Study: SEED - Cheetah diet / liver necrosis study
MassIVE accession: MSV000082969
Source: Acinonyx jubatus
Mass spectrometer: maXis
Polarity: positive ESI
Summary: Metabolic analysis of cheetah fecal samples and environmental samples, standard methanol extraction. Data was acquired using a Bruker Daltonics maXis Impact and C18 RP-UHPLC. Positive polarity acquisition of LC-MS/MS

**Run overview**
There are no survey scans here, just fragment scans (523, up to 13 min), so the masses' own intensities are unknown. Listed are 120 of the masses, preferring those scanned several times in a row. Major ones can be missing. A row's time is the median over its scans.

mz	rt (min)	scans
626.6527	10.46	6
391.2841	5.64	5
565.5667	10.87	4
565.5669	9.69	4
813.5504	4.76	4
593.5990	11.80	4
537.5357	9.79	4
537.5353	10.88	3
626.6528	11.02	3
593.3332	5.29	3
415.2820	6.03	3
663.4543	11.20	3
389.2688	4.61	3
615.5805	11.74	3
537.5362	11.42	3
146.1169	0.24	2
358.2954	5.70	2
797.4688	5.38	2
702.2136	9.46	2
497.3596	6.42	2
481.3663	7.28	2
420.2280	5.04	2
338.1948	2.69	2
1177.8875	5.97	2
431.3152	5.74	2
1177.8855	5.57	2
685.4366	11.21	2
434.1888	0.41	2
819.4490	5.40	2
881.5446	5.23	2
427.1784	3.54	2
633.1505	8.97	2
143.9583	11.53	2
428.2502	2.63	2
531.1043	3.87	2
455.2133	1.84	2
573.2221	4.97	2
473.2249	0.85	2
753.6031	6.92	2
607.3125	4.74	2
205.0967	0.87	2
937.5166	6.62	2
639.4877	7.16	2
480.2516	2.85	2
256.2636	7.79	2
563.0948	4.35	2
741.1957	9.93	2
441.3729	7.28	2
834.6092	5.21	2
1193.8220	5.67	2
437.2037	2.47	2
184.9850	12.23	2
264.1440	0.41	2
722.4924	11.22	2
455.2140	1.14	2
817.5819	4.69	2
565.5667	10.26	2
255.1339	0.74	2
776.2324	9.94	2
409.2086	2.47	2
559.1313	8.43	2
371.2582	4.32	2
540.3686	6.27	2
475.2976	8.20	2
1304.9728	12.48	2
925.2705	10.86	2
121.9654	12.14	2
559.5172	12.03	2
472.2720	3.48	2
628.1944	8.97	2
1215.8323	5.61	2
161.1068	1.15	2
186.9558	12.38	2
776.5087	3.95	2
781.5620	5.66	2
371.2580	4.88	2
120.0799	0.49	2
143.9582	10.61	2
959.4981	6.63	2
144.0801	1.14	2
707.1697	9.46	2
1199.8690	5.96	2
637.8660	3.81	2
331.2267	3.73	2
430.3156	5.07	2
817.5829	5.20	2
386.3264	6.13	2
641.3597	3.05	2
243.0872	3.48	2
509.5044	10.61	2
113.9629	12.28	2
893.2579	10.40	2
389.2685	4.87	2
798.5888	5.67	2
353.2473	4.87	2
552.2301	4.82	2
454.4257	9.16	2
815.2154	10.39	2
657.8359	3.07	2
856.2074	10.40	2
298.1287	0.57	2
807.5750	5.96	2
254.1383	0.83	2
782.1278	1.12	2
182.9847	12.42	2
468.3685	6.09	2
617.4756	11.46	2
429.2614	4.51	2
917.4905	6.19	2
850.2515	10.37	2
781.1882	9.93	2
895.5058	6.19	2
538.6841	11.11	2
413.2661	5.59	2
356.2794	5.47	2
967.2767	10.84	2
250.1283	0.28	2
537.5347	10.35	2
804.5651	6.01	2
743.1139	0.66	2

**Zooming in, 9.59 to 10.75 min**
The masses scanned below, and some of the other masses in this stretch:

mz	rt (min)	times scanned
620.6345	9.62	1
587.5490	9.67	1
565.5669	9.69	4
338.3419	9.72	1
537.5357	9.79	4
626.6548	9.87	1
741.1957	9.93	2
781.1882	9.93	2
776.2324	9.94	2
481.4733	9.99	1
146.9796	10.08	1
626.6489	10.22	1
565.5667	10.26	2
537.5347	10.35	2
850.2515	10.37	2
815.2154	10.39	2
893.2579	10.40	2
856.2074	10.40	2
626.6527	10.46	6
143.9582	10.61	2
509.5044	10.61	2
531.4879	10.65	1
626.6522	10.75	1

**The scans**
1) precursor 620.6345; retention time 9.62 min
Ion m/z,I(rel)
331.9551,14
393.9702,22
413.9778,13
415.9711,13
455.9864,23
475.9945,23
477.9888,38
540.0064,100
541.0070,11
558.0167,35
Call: Likely inorganic or metal-containing ion. A better scan would help confirm this.

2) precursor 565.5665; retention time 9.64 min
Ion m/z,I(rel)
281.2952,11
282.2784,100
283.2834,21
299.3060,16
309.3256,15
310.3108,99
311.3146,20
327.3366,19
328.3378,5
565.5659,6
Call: [M+H]+ of C36H72N2O2; probably N-[2-(hexadecanoylamino)ethyl]octadecanamide, CCCCCCCCCCCCCCCCCC(=O)NCCNC(=O)CCCCCCCCCCCCCCC or a near isomer. Class: Fatty Acyls.
Peak formulas, by exact mass: m/z 281.2952 C18H37N2+ | m/z 282.2784 C18H36NO+ | m/z 299.3060 C18H39N2O+ | m/z 309.3256 C20H41N2+ | m/z 327.3366 C20H43N2O+ | m/z 565.5659 C36H73N2O2+ precursor

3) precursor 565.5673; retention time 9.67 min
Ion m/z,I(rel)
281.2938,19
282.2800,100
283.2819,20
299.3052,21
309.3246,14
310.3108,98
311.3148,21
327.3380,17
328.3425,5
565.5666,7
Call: Best ion formula, uncertain: C36H73N2O2+. The call may need more than this one scan.

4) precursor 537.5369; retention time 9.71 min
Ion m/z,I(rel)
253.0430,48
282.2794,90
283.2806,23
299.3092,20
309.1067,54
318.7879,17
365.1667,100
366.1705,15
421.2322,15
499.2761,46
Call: Ion formula C34H69N2O2+; adduct and structure open. Some main peaks are unassigned, so the spectrum may be mixed.

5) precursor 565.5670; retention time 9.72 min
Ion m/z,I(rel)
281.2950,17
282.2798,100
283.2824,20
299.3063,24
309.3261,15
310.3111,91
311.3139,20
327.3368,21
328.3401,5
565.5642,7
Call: Best ion formula, uncertain: C36H73N2O2+. The call may need more than this one scan.

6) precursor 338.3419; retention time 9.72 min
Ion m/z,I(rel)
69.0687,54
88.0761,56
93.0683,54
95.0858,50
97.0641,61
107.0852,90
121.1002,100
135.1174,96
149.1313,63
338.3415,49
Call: C22H44NO+; most likely C22H43NO as [M+H]+. No structure assigned.
Peak formulas, by exact mass: m/z 69.0687 C5H9+ | m/z 88.0761 C4H10NO+ | m/z 95.0858 C7H11+ | m/z 97.0641 C6H9O+ | m/z 107.0852 C8H11+ | m/z 121.1002 C9H13+ | m/z 149.1313 C11H17+ | m/z 338.3415 C22H44NO+ precursor

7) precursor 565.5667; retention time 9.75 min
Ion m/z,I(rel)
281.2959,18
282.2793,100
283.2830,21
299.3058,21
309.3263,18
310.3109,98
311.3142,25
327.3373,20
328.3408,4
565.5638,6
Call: Best ion formula, uncertain: C36H73N2O2+. The call may need more than this one scan.

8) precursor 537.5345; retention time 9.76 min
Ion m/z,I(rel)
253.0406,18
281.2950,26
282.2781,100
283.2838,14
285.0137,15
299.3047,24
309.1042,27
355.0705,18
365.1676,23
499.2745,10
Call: Tentatively N-[2-(hexadecanoylamino)ethyl]hexadecanamide, CCCCCCCCCCCCCCCC(=O)NCCNC(=O)CCCCCCCCCCCCCCC or a related isomer (C34H68N2O2, [M+H]+).
Peak formulas, by exact mass: m/z 281.2950 C18H37N2+ | m/z 282.2781 C18H36NO+ | m/z 299.3047 C18H39N2O+

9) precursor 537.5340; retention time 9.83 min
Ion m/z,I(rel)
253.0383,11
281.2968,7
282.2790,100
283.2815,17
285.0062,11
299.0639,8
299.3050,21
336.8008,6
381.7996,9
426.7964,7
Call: Tentatively N-[2-(hexadecanoylamino)ethyl]hexadecanamide, CCCCCCCCCCCCCCCC(=O)NCCNC(=O)CCCCCCCCCCCCCCC or a related isomer (C34H68N2O2, [M+H]+). Class: Fatty Acyls.
Peak formulas, by exact mass: m/z 282.2790 C18H36NO+ | m/z 299.3050 C18H39N2O+

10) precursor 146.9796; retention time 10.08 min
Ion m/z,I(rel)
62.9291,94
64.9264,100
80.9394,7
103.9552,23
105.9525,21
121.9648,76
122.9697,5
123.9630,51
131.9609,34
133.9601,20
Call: Likely inorganic or metal-containing ion.

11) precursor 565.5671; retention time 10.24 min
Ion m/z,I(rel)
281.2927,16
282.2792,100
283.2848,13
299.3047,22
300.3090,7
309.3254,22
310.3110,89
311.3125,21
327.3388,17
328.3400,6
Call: [M+H]+ of C36H72N2O2; probably N-[2-(hexadecanoylamino)ethyl]octadecanamide, CCCCCCCCCCCCCCCCCC(=O)NCCNC(=O)CCCCCCCCCCCCCCC or a near isomer. Class: Fatty Acyls.
Peak formulas, by exact mass: m/z 281.2927 C18H37N2+ | m/z 282.2792 C18H36NO+ | m/z 299.3047 C18H39N2O+ | m/z 309.3254 C20H41N2+

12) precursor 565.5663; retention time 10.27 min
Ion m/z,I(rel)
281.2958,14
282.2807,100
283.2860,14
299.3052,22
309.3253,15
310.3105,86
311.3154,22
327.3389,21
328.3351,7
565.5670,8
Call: Best ion formula, uncertain: C36H73N2O2+. The call may need more than this one scan.

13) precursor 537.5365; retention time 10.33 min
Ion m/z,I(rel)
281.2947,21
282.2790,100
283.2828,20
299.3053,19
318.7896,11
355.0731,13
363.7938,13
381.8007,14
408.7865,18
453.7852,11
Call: Best ion formula, uncertain: C34H69N2O2+.
Peak formulas, by exact mass: m/z 281.2947 C18H37N2+ | m/z 282.2790 C18H36NO+ | m/z 299.3053 C18H39N2O+
Ranked candidates for C34H68N2O2 [M+H]+: N-[2-(hexadecanoylamino)ethyl]hexadecanamide, CCCCCCCCCCCCCCCC(=O)NCCNC(=O)CCCCCCCCCCCCCCC (0.34) | 2-hexyl-N-[2-(2-hexyldecanoylamino)ethyl]decanamide, CCCCCCCCC(CCCCCC)C(=O)NCCNC(=O)C(CCCCCC)CCCCCCCC (0.04) | not listed (0.62)

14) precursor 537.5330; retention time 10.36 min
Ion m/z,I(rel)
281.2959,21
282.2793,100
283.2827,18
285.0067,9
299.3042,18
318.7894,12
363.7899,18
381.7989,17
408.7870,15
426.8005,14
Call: Tentatively N-[2-(hexadecanoylamino)ethyl]hexadecanamide, CCCCCCCCCCCCCCCC(=O)NCCNC(=O)CCCCCCCCCCCCCCC or a related isomer (C34H68N2O2, [M+H]+). Class: Fatty Acyls.
Peak formulas, by exact mass: m/z 282.2793 C18H36NO+ | m/z 299.3042 C18H39N2O+

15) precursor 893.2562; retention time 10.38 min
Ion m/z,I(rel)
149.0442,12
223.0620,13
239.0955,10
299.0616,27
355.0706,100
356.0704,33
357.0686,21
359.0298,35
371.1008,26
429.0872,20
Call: Likely siloxane background ion.

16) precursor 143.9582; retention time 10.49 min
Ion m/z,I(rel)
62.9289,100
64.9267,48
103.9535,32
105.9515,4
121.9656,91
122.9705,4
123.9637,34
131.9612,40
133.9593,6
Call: Likely inorganic or metal-containing ion.

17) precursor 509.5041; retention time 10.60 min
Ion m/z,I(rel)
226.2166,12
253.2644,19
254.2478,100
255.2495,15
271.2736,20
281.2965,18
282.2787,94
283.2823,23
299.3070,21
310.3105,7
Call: [M+H]+ of C32H64N2O2; probably N-[2-(tetradecanoylamino)ethyl]hexadecanamide, CCCCCCCCCCCCCCCC(=O)NCCNC(=O)CCCCCCCCCCCCC or a near isomer. A better scan would help confirm this.
Peak formulas, by exact mass: m/z 226.2166 C14H28NO+ | m/z 254.2478 C16H32NO+ | m/z 271.2736 C16H35N2O+ | m/z 282.2787 C18H36NO+ | m/z 310.3105 C20H40NO+

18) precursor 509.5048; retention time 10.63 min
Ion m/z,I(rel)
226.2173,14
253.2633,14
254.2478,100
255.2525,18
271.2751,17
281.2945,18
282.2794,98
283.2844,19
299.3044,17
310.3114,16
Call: Tentatively N-[2-(tetradecanoylamino)ethyl]hexadecanamide, CCCCCCCCCCCCCCCC(=O)NCCNC(=O)CCCCCCCCCCCCC or a related isomer (C32H64N2O2, [M+H]+). Class: Fatty Acyls.
Peak formulas, by exact mass: m/z 253.2633 C16H33N2+ | m/z 254.2478 C16H32NO+ | m/z 281.2945 C18H37N2+ | m/z 282.2794 C18H36NO+ | m/z 299.3044 C18H39N2O+

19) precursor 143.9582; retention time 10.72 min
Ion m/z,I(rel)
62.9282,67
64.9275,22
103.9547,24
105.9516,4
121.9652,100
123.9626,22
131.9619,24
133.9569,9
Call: Likely inorganic or metal-containing ion.

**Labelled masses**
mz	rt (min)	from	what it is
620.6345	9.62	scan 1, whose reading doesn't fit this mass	unassigned
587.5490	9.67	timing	probably [M+Na]+ of the molecule that gives 565.5669 (likely N-[2-(hexadecanoylamino)ethyl]octadecanamide or an isomer), usually a lab contaminant
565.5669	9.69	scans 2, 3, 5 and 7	likely N-[2-(hexadecanoylamino)ethyl]octadecanamide or an isomer, C36H72N2O2 [M+H]+, usually a lab contaminant
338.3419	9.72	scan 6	probably C22H43NO [M+H]+
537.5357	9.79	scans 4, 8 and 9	tentatively N-[2-(hexadecanoylamino)ethyl]hexadecanamide or an isomer, C34H68N2O2 [M+H]+, usually a lab contaminant
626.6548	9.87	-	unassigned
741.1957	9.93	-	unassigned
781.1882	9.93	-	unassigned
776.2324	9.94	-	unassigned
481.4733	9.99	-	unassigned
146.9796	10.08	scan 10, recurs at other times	probably an inorganic or metal-containing ion (perhaps background, or a peak's tail)
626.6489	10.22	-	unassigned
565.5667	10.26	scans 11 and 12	likely N-[2-(hexadecanoylamino)ethyl]octadecanamide or an isomer, C36H72N2O2 [M+H]+, usually a lab contaminant
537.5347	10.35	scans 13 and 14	tentatively N-[2-(hexadecanoylamino)ethyl]hexadecanamide or an isomer, C34H68N2O2 [M+H]+, usually a lab contaminant
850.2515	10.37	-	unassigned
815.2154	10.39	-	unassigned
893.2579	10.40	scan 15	probably a siloxane background ion
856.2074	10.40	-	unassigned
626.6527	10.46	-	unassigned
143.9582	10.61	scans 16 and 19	probably an inorganic or metal-containing ion
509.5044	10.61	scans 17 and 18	likely N-[2-(tetradecanoylamino)ethyl]hexadecanamide or an isomer, C32H64N2O2 [M+H]+, usually a lab contaminant
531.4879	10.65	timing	probably [M+Na]+ of the molecule that gives 509.5044 (C32H64N2O2), usually a lab contaminant
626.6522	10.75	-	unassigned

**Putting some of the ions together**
- At 9.69 min, 2 masses probably come from one molecule, likely N-[2-(hexadecanoylamino)ethyl]octadecanamide or an isomer (C36H72N2O2), usually a lab contaminant: 565.5669 [M+H]+ and 587.5490 [M+Na]+.
- At 10.61 min, 2 masses probably come from one molecule, likely N-[2-(tetradecanoylamino)ethyl]hexadecanamide or an isomer (C32H64N2O2), usually a lab contaminant: 509.5044 [M+H]+ and 531.4879 [M+Na]+.